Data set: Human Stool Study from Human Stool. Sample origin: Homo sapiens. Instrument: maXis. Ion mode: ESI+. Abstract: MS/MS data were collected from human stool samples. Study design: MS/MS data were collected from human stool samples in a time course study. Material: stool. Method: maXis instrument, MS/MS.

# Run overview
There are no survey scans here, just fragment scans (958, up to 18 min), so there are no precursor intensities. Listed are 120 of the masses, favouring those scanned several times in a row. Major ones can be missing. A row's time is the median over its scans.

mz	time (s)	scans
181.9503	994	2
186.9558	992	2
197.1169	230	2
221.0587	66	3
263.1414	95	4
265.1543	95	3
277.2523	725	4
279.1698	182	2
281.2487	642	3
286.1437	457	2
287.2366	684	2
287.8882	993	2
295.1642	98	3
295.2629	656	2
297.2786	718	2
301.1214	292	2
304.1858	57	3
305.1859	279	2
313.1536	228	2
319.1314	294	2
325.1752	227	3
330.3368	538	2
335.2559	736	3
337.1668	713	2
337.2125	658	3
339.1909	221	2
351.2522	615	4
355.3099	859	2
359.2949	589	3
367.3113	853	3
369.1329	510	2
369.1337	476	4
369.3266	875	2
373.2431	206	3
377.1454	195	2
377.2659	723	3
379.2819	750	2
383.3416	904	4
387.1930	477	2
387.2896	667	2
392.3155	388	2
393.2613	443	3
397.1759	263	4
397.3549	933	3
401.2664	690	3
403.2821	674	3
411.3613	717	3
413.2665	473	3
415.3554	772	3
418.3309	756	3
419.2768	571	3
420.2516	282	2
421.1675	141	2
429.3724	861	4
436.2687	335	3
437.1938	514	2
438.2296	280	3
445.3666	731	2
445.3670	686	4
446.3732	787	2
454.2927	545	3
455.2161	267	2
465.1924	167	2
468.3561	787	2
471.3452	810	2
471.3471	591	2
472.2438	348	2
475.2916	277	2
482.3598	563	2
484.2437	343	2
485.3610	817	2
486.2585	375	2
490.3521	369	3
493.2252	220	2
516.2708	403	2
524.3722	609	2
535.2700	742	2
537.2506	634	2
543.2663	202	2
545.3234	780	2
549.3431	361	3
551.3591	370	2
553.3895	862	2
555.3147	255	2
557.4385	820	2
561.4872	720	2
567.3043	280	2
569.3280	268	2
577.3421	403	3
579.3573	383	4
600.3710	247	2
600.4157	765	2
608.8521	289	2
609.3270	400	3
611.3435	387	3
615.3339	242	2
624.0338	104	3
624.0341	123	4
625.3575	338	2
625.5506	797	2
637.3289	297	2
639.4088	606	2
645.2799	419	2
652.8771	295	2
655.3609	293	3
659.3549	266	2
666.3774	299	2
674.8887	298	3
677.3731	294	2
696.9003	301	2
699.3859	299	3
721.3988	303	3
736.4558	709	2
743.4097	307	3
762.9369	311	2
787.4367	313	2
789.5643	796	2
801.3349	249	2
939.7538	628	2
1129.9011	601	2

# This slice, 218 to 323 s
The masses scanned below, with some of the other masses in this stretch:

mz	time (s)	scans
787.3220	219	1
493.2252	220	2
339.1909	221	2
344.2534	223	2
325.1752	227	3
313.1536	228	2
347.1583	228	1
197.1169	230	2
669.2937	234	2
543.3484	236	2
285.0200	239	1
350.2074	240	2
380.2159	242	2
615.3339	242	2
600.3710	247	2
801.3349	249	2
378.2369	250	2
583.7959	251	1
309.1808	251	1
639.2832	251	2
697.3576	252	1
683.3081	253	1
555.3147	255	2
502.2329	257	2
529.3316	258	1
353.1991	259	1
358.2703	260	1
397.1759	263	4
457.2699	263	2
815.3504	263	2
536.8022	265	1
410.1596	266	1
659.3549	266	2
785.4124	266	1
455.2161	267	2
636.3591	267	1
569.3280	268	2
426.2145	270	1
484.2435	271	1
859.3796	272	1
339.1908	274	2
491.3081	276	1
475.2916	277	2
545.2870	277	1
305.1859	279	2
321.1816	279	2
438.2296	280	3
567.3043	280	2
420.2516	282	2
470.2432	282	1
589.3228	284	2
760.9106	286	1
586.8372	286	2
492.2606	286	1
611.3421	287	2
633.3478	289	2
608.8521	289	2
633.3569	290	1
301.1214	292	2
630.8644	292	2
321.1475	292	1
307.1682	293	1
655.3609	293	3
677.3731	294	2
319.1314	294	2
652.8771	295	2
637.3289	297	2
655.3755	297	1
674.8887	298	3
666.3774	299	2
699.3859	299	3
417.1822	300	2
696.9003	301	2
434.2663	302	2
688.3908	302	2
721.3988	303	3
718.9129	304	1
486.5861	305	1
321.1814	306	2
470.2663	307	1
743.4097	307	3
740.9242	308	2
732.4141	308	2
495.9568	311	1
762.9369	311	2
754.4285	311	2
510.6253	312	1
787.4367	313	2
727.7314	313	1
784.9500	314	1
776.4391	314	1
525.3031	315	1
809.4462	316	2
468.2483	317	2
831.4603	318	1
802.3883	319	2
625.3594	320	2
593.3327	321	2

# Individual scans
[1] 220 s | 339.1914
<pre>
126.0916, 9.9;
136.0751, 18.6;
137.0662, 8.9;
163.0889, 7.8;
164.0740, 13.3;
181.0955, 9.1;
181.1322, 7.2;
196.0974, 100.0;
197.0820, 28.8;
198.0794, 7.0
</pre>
Low-mass fragments fit 126.0916 C7H12NO+.

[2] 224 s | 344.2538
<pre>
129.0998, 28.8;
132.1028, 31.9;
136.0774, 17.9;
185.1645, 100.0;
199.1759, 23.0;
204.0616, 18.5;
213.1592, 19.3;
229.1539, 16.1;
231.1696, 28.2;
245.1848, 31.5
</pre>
Ion formula C17H34N3O4+; adduct and structure open. A better scan would help confirm this.

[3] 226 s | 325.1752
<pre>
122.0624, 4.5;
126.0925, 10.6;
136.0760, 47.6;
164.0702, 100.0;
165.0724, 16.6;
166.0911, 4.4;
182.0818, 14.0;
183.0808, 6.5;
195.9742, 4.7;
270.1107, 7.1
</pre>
Best ion formula, uncertain: C16H25N2O5+. This spectrum alone may not be enough to confirm it. Estimated probability 0.70.
Peaks: 183.0808 C13H11O+ | 182.0818 C9H12NO3+ loss of C7H13NO2 | 164.0702 C9H10NO2+ loss of C7H15NO3 | 136.0760 C8H10NO+ loss of C8H15NO4 | 126.0925 C7H12NO+ loss of C9H13NO4

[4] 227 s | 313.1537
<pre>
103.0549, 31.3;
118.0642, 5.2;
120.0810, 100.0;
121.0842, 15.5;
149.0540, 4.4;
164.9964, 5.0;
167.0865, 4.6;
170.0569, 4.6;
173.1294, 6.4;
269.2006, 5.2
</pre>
[M+H]+ of C18H20N2O3; a weak lead is Phe-Phe, NC(Cc1ccccc1)C(=O)NC(Cc1ccccc1)C(=O)O or something close to it. Estimated probability 0.58. Class: Carboxylic acids and derivatives.
Peaks: 167.0865 C13H11+ loss of C5H10N2O3 | 120.0810 C8H10N+ loss of C10H11NO3 | 103.0549 C8H7+

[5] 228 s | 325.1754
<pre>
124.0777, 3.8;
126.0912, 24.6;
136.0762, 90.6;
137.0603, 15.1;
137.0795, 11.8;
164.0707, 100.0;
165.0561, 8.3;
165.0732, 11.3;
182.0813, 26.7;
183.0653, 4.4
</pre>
Best ion formula, uncertain: C16H25N2O5+. This spectrum alone may not be enough to confirm it. Estimated probability 0.69.
Peaks: 183.0653 C9H11O4+ loss of C7H14N2O | 182.0813 C9H12NO3+ loss of C7H13NO2 | 164.0707 C9H10NO2+ loss of C7H15NO3 | 137.0603 C8H9O2+ loss of C8H16N2O3 | 136.0762 C8H10NO+ loss of C8H15NO4 | 126.0912 C7H12NO+ loss of C9H13NO4

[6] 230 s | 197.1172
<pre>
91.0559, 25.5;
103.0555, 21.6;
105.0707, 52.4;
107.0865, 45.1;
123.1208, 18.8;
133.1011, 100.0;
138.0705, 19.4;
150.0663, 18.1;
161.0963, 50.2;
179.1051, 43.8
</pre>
[M+H]+ of C11H16O3; best candidate, uncertain: Loliolide, CC1(C)CC(O)CC2(C)OC(=O)C=C12. A better scan would help confirm this. Estimated probability 0.52.
Peaks: 161.0963 C11H13O+ loss of 2 H2O | 133.1011 C10H13+ loss of CH2O2 + H2O | 107.0865 C8H11+ loss of C3H6O3 | 105.0707 C8H9+ loss of C3H8O3
Candidates for C11H16O3 [M+H]+, with the chance of each: Loliolide, CC1(C)CC(O)CC2(C)OC(=O)C=C12, p=52% | CC1OC(=O)C=CC(O)CCC2CC21 (in silico), p=4% | other, p=44%

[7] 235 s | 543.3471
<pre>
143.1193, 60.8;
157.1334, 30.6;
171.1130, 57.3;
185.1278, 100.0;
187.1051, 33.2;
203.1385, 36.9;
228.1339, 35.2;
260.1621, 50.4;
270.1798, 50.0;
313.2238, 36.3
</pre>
Best ion formula, uncertain: C25H47N6O7+. A better scan would help confirm this. Estimated probability 0.72.
Peaks: 313.2238 C15H29N4O3+ | 270.1798 C11H22N6O2+• | 228.1339 C10H18N3O3+ | 203.1385 C9H19N2O3+ | 185.1278 C9H17N2O2+ | 171.1130 C8H15N2O2+ | 157.1334 C8H17N2O+

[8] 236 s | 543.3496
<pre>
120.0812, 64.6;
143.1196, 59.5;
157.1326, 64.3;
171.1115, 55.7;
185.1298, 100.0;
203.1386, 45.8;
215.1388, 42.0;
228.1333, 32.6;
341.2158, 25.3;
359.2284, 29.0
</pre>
Best ion formula, uncertain: C25H47N6O7+. Estimated probability 0.54.
Peaks: 359.2284 C16H31N4O5+ loss of C9H16N2O2 | 341.2158 C11H29N6O6+ | 228.1333 C8H16N6O2+• | 215.1388 C10H19N2O3+ | 203.1386 C9H19N2O3+ | 120.0812 C8H10N+

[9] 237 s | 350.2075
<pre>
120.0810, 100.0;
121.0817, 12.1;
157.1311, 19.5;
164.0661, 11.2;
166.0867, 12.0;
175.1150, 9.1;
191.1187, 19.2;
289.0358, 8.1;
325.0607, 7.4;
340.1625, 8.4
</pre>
Likely formula C18H27N3O4 ([M+H]+, ion C18H28N3O4+). Estimated probability 0.84.
Peaks: 191.1187 C11H15N2O+ loss of C7H13NO3 | 166.0867 C9H12NO2+ loss of C9H16N2O2 | 164.0661 C4H10N3O4+ loss of C14H18 | 120.0810 C8H10N+
Candidates for C18H27N3O4 [M+H]+, with the chance of each: Ala-Leu-Phe, CC(C)CC(NC(=O)C(C)N)C(=O)NC(Cc1ccccc1)C(=O)O, p=5% | Ala-Phe-Leu, CC(C)CC(NC(=O)C(Cc1ccccc1)NC(=O)C(C)N)C(=O)O, p=5% | other, p=90%

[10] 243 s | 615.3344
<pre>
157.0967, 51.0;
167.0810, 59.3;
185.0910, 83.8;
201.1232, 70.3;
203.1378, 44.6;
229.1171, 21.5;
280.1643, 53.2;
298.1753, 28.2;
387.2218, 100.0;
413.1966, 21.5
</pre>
Likely formula C27H46N6O10 ([M+H]+, ion C27H47N6O10+). Estimated probability 0.97.
Peaks: 229.1171 C8H15N5O3+• | 201.1232 C9H17N2O3+ | 185.0910 C6H11N5O2+• | 167.0810 C8H11N2O2+ | 157.0967 C7H13N2O2+

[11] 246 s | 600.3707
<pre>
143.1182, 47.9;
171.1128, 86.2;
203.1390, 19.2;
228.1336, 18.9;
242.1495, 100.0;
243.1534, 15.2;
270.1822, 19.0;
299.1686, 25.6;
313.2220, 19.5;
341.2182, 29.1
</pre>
Likely formula C27H49N7O8 ([M+H]+, ion C27H50N7O8+). Estimated probability 0.90.
Peaks: 313.2220 C13H27N7O2+• | 299.1686 C8H23N6O6+ | 270.1822 C13H24N3O3+ | 242.1495 C11H20N3O3+ | 203.1390 C9H19N2O3+ | 171.1128 C8H15N2O2+ | 143.1182 C7H15N2O+

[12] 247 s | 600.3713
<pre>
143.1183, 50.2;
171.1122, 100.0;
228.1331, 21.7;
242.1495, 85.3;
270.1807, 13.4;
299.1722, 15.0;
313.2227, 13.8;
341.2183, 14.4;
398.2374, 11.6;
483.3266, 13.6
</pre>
Likely formula C27H49N7O8 ([M+H]+, ion C27H50N7O8+). Estimated probability 0.91.
Peaks: 398.2374 C13H32N7O7+ | 299.1722 C13H23N4O4+ | 270.1807 C13H24N3O3+ | 242.1495 C11H20N3O3+ | 228.1331 C8H16N6O2+• | 171.1122 C8H15N2O2+ | 143.1183 C7H15N2O+

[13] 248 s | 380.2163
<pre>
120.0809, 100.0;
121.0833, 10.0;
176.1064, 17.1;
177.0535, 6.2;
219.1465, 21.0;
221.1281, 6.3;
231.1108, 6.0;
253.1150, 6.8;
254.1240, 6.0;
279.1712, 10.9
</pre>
Best ion formula, uncertain: C19H30N3O5+. A better scan would help confirm this. Estimated probability 0.73.
Peaks: 279.1712 C15H23N2O3+ loss of C4H7NO2 | 221.1281 C12H17N2O2+ loss of C7H13NO3 | 176.1064 C11H14NO+ | 120.0809 C8H10N+
Candidates for C19H29N3O5 [M+H]+, with the chance of each: Thr-Phe-Ile, CCC(C)C(NC(=O)C(Cc1ccccc1)NC(=O)C(N)C(C)O)C(=O)O, p=12% | Phe-Thr-Ile, CCC(C)C(NC(=O)C(NC(=O)C(N)Cc1ccccc1)C(C)O)C(=O)O, p=8% | Phe-Ile-Thr, CCC(C)C(NC(=O)C(N)Cc1ccccc1)C(=O)NC(C(=O)O)C(C)O, p=6% | Thr-Phe-Leu, CC(C)CC(NC(=O)C(Cc1ccccc1)NC(=O)C(N)C(C)O)C(=O)O, p=4% | Phe-Thr-Leu, CC(C)CC(NC(=O)C(NC(=O)C(N)Cc1ccccc1)C(C)O)C(=O)O, p=3% | other, p=67%

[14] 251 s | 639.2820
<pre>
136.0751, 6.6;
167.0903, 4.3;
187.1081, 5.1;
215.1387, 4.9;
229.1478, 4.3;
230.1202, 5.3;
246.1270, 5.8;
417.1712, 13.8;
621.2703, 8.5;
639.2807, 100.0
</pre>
Formula C34H40F2N4O4S ([M+H]+), rings plus double bonds: 16. No structure assigned.
Peaks: 639.2807 precursor | 621.2703 C34H39F2N4O3S+ loss of H2O | 215.1387 C10H19N2O3+ | 187.1081 C8H15N2O3+ | 167.0903 C7H16FOS+ | 136.0751 C8H10NO+

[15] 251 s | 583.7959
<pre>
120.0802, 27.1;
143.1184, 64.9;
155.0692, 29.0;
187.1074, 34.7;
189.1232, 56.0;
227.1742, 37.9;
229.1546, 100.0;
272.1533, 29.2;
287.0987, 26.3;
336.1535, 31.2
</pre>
Low-mass fragments fit 143.1184 C7H15N2O+, 120.0802 C8H10N+.

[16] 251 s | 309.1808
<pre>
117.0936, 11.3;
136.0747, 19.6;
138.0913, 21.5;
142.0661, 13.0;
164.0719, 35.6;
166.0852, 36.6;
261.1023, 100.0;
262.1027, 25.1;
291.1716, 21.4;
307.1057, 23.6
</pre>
Ion formula C16H25N2O4+; adduct and structure open. A better scan would help confirm this.

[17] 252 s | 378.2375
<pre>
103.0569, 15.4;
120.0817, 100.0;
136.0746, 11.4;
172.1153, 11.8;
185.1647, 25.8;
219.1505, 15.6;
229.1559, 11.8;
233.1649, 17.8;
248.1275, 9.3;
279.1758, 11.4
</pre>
Best ion formula, uncertain: C20H32N3O4+. Estimated probability 0.59.
Peaks: 248.1275 C14H18NO3+ loss of C6H14N2O | 233.1649 C14H21N2O+ loss of C6H11NO3 | 229.1559 C11H21N2O3+ loss of C9H11NO | 219.1505 C13H19N2O+ loss of C7H13NO3 | 185.1647 C10H21N2O+ loss of C10H11NO3 | 120.0817 C8H10N+
Candidates for C20H31N3O4 [M+H]+, with the chance of each: Val-Phe-Ile, CCC(C)C(NC(=O)C(Cc1ccccc1)NC(=O)C(N)C(C)C)C(=O)O, p=7% | Phe-Val-Ile, CCC(C)C(NC(=O)C(NC(=O)C(N)Cc1ccccc1)C(C)C)C(=O)O, p=6% | Val-Ile-Phe, CCC(C)C(NC(=O)C(N)C(C)C)C(=O)NC(Cc1ccccc1)C(=O)O, p=5% | Val-Leu-Phe, CC(C)CC(NC(=O)C(N)C(C)C)C(=O)NC(Cc1ccccc1)C(=O)O, p=5% | Phe-Ile-Val, CCC(C)C(NC(=O)C(N)Cc1ccccc1)C(=O)NC(C(=O)O)C(C)C, p=3% | other, p=74%

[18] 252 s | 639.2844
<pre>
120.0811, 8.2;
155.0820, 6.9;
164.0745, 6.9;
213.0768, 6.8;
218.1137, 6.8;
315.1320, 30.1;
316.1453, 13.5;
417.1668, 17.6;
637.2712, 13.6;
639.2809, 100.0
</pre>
Low-mass fragments fit 155.0820 C7H11N2O2+, 120.0811 C8H10N+.

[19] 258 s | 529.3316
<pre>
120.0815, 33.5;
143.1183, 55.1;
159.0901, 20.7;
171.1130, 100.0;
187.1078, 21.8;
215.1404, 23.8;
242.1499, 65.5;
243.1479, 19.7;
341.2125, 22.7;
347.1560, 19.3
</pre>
Low-mass fragments fit 143.1183 C7H15N2O+, 120.0815 C8H10N+.

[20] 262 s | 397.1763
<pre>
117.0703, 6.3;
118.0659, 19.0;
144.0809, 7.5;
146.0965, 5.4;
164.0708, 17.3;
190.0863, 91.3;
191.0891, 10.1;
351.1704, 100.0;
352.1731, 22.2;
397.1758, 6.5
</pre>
[M+H]+, C22H24N2O5, O=C(O)CN1C(=O)C(NC(CCc2ccccc2)C(=O)O)CCc2ccccc21, Benazeprilat [level 2].
Peaks: 397.1758 precursor | 351.1704 C21H23N2O3+ loss of CH2O2 | 190.0863 C11H12NO2+ | 164.0708 C9H10NO2+ | 146.0965 C10H12N+ | 144.0809 C10H10N+ | 118.0659 C8H8N+ | 117.0703 C9H9+

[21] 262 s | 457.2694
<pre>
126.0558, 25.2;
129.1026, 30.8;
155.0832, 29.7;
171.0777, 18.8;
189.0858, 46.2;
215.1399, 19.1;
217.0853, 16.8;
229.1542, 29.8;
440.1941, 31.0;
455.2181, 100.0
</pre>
Low-mass fragments fit 129.1026 C6H13N2O+, 126.0558 C6H8NO2+.

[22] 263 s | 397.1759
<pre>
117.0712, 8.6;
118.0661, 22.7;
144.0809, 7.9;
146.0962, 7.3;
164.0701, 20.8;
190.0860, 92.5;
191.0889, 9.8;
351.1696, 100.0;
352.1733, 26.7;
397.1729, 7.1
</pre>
Benazeprilat, C22H24N2O5, [M+H]+, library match (level 2). SMILES c1cccc2c1CCC(NC(CCc1ccccc1)C(=O)O)C(=O)N2CC(=O)O.
Peaks: 397.1729 precursor | 351.1696 C21H23N2O3+ loss of CH2O2 | 190.0860 C11H12NO2+ | 164.0701 C9H10NO2+ | 146.0962 C10H12N+ | 144.0809 C10H10N+ | 118.0661 C8H8N+

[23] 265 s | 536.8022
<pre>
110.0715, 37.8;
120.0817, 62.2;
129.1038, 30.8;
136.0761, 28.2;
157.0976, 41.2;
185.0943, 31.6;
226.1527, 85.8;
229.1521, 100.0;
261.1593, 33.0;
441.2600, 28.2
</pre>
Low-mass fragments fit 157.0976 C7H13N2O2+, 136.0761 C8H10NO+, 120.0817 C8H10N+, 110.0715 C5H8N3+.

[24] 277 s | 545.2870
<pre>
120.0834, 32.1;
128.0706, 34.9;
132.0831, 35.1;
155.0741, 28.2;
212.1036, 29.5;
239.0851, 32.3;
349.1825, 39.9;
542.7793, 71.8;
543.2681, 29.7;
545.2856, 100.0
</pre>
No annotation.

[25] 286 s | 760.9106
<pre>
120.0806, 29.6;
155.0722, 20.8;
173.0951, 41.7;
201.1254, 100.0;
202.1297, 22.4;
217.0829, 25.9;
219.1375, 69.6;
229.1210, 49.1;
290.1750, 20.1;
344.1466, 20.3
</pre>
Low-mass fragments fit 120.0806 C8H10N+.

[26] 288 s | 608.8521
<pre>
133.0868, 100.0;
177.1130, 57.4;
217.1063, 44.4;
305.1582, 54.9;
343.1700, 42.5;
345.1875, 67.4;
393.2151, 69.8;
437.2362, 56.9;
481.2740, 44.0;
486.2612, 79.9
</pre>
Low-mass fragments fit 133.0868 C6H13O3+.

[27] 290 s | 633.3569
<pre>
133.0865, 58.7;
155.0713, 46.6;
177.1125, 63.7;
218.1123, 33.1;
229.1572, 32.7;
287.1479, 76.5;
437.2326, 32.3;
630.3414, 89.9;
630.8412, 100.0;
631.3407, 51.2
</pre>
Low-mass fragments fit 155.0713 C8H11O3+, 133.0865 C6H13O3+.

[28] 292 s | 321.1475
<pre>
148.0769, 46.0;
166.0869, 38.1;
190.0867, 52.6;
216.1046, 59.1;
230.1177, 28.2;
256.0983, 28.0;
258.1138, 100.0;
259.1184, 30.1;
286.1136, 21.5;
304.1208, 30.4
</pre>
Mass differences fit NH3 to 304.1208.

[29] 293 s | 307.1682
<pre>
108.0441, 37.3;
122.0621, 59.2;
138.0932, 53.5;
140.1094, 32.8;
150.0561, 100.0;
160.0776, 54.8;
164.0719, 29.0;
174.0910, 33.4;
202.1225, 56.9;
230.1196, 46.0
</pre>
No confident match or formula.

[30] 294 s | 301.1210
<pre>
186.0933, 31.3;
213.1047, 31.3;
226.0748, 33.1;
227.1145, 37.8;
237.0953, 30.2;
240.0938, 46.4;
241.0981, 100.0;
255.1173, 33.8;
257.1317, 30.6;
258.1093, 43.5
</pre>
Mass differences fit CO2 to 257.1317.

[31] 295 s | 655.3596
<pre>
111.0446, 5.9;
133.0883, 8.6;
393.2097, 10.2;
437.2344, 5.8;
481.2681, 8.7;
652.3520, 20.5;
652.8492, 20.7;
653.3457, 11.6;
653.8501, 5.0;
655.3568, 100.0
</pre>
Low-mass fragments fit 111.0446 C6H7O2+.

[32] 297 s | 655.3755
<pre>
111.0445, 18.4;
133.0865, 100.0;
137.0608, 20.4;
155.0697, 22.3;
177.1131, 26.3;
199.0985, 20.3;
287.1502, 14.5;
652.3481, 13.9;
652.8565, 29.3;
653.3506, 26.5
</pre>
Low-mass fragments fit 133.0865 C6H13O3+, 111.0445 C6H7O2+.

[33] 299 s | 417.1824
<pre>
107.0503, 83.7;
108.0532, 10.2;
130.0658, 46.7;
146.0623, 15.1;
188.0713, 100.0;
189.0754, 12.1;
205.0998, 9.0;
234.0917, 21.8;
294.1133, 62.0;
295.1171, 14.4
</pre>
Likely formula C25H24N2O4 ([M+H]+, ion C25H25N2O4+). Estimated probability 0.98.
Peaks: 294.1133 C18H16NO3+ loss of C7H9NO | 234.0917 C16H12NO+ loss of C9H13NO3 | 188.0713 C11H10NO2+ | 130.0658 C9H8N+ | 107.0503 C7H7O+

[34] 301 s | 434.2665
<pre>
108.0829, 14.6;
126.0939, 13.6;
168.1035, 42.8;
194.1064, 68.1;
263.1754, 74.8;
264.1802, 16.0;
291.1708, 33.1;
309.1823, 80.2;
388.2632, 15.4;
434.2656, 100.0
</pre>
Ion formula C23H36N3O5+; adduct and structure open. Estimated probability 0.94.
Peaks: 434.2656 precursor | 309.1823 C16H25N2O4+ loss of C7H11NO | 291.1708 C16H23N2O3+ loss of C7H13NO2 | 263.1754 C15H23N2O2+ loss of C8H13NO3

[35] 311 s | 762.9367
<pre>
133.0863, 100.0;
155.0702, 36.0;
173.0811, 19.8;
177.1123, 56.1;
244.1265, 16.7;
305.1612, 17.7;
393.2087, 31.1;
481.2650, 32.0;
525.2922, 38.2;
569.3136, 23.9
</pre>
Low-mass fragments fit 133.0863 C6H13O3+.

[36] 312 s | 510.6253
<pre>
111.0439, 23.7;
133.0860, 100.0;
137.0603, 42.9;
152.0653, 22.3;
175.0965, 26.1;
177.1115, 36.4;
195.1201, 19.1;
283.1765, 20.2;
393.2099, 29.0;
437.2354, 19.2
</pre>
Low-mass fragments fit 137.0603 C8H9O2+, 133.0860 C6H13O3+.

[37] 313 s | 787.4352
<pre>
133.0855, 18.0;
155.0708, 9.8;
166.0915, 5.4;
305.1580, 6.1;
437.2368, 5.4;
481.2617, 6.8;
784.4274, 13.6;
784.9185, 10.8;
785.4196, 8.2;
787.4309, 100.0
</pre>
Low-mass fragments fit 155.0708 C8H11O3+.

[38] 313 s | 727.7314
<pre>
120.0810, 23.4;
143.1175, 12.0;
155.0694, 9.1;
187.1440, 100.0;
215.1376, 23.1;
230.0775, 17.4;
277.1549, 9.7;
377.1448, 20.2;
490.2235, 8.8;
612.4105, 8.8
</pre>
Low-mass fragments fit 120.0810 C8H10N+.

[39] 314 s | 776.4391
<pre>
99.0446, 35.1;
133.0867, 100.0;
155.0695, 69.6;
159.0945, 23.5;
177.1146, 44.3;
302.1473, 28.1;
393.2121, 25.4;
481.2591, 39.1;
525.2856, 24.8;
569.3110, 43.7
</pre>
Low-mass fragments fit 133.0867 C6H13O3+, 99.0446 C5H7O2+.

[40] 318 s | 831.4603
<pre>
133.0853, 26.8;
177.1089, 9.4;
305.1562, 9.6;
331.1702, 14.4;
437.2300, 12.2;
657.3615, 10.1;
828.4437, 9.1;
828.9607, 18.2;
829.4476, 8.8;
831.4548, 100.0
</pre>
No confident match or formula.

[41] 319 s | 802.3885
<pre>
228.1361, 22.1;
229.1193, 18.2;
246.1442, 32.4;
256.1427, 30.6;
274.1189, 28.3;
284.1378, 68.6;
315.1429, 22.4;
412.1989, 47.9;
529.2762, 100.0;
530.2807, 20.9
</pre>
Likely formula C40H51N9O9 ([M+H]+, ion C40H52N9O9+). Estimated probability 0.91. Class: Carboxylic acids and derivatives.
Peaks: 284.1378 C12H14N9+ | 274.1189 C14H16N3O3+
Candidates for C40H51N9O9 [M+H]+, with the chance of each: CC(C)C(NC(=O)C(CCC(N)=O)NC(=O)C(Cc1c[nH]c2ccccc12)NC(=O)C1CCCN1C(=O)C(Cc1c[nH]c2ccccc12)NC(=O)C(N)CO)C(=O)O (in silico), p=18% | other, p=82%

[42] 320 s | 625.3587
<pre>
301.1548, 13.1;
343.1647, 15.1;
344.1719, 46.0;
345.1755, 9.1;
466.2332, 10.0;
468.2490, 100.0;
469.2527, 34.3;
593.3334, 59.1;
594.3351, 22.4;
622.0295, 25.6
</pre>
Likely formula C34H48N4O7 ([M+H]+, ion C34H49N4O7+). Estimated probability 0.94. Class: Tetrapyrroles and derivatives.
Peaks: 593.3334 C33H45N4O6+ loss of CH4O | 468.2490 C26H34N3O5+ loss of C8H15NO2 | 466.2332 C26H32N3O5+ loss of C8H17NO2 | 344.1719 C16H26NO7+ | 343.1647 C19H23N2O4+ | 301.1548 C17H21N2O3+

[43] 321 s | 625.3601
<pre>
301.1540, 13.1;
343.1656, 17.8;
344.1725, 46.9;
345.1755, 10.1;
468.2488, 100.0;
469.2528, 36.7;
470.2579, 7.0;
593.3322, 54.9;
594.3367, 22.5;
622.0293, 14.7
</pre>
Likely formula C34H48N4O7 ([M+H]+, ion C34H49N4O7+). Estimated probability 0.94. Class: Tetrapyrroles and derivatives.
Peaks: 593.3322 C33H45N4O6+ loss of CH4O | 468.2488 C26H34N3O5+ loss of C8H15NO2 | 344.1725 C16H26NO7+ | 343.1656 C19H23N2O4+ | 301.1540 C17H21N2O3+

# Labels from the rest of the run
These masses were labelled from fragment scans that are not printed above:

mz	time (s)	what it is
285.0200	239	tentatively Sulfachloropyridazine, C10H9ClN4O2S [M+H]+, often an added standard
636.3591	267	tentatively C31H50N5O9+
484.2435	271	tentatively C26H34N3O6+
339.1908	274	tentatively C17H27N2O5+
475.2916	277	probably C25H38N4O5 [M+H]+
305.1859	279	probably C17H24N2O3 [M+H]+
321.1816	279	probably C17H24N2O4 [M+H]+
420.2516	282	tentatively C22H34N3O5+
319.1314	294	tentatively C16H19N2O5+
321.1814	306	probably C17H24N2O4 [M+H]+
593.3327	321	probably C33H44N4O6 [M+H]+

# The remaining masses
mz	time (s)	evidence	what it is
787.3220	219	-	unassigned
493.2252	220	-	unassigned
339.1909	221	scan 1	unassigned
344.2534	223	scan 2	probably C17H34N3O4+
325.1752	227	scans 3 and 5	tentatively C16H25N2O5+
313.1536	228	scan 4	tentatively Phe-Phe or an isomer, C18H20N2O3 [M+H]+
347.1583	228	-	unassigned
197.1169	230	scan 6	tentatively Loliolide, C11H16O3 [M+H]+
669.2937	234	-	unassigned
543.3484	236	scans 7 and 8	tentatively C25H47N6O7+
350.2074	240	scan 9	probably C18H27N3O4 [M+H]+
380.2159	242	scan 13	tentatively C19H30N3O5+
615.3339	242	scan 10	probably C27H46N6O10 [M+H]+
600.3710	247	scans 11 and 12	probably C27H49N7O8 [M+H]+
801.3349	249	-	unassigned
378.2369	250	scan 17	tentatively C20H32N3O4+
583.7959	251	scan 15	unassigned
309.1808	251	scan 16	probably C16H25N2O4+
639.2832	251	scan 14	probably C34H40F2N4O4S [M+H]+
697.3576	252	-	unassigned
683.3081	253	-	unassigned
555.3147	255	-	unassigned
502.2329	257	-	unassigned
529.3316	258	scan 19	unassigned
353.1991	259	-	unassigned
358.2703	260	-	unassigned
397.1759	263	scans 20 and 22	putatively Benazeprilat, C22H24N2O5 [M+H]+
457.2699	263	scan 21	unassigned
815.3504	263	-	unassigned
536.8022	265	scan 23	unassigned
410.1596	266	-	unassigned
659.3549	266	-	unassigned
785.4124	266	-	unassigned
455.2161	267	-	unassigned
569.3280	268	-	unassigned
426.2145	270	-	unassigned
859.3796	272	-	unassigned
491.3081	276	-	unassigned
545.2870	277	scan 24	unassigned
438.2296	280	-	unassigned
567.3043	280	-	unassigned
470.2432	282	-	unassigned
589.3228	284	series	probably an ethoxylated polymer, one of a series 44.026 Da apart in neutral mass
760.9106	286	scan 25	unassigned
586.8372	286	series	probably an ethoxylated polymer, one of a series 44.026 Da apart in neutral mass
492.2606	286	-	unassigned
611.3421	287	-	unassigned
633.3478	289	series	probably an ethoxylated polymer, one of a series 44.026 Da apart in neutral mass
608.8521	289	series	probably an ethoxylated polymer, one of a series 44.026 Da apart in neutral mass
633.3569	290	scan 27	unassigned
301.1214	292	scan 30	unassigned
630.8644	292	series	probably an ethoxylated polymer, one of a series 44.026 Da apart in neutral mass
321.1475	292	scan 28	unassigned
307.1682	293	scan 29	unassigned
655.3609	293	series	probably an ethoxylated polymer, one of a series 44.026 Da apart in neutral mass
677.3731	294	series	probably an ethoxylated polymer, one of a series 44.026 Da apart in neutral mass
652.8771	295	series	probably an ethoxylated polymer, one of a series 44.026 Da apart in neutral mass
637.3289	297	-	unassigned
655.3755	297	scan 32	unassigned
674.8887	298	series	probably an ethoxylated polymer, one of a series 44.026 Da apart in neutral mass
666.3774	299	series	probably an ethoxylated polymer, one of a series 44.026 Da apart in neutral mass
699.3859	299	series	probably an ethoxylated polymer, one of a series 44.026 Da apart in neutral mass
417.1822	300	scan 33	probably C25H24N2O4 [M+H]+
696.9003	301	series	probably an ethoxylated polymer, one of a series 44.026 Da apart in neutral mass
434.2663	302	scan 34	C23H36N3O5+
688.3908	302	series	probably an ethoxylated polymer, one of a series 44.026 Da apart in neutral mass
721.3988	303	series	probably an ethoxylated polymer, one of a series 44.026 Da apart in neutral mass
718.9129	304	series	probably an ethoxylated polymer, one of a series 44.026 Da apart in neutral mass
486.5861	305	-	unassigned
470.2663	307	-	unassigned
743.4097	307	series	probably an ethoxylated polymer, one of a series 44.026 Da apart in neutral mass
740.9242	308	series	probably an ethoxylated polymer, one of a series 44.026 Da apart in neutral mass
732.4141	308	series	probably an ethoxylated polymer, one of a series 44.026 Da apart in neutral mass
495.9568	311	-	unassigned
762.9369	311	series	probably an ethoxylated polymer, one of a series 44.026 Da apart in neutral mass
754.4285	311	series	probably an ethoxylated polymer, one of a series 44.026 Da apart in neutral mass
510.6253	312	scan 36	unassigned
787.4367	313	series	probably an ethoxylated polymer, one of a series 44.026 Da apart in neutral mass
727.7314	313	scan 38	unassigned
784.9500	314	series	probably an ethoxylated polymer, one of a series 44.026 Da apart in neutral mass
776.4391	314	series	probably an ethoxylated polymer, one of a series 44.026 Da apart in neutral mass
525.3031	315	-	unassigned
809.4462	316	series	probably an ethoxylated polymer, one of a series 44.026 Da apart in neutral mass
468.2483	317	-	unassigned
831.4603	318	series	probably an ethoxylated polymer, one of a series 44.026 Da apart in neutral mass
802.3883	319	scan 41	probably C40H51N9O9 [M+H]+
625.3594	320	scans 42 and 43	probably C34H48N4O7 [M+H]+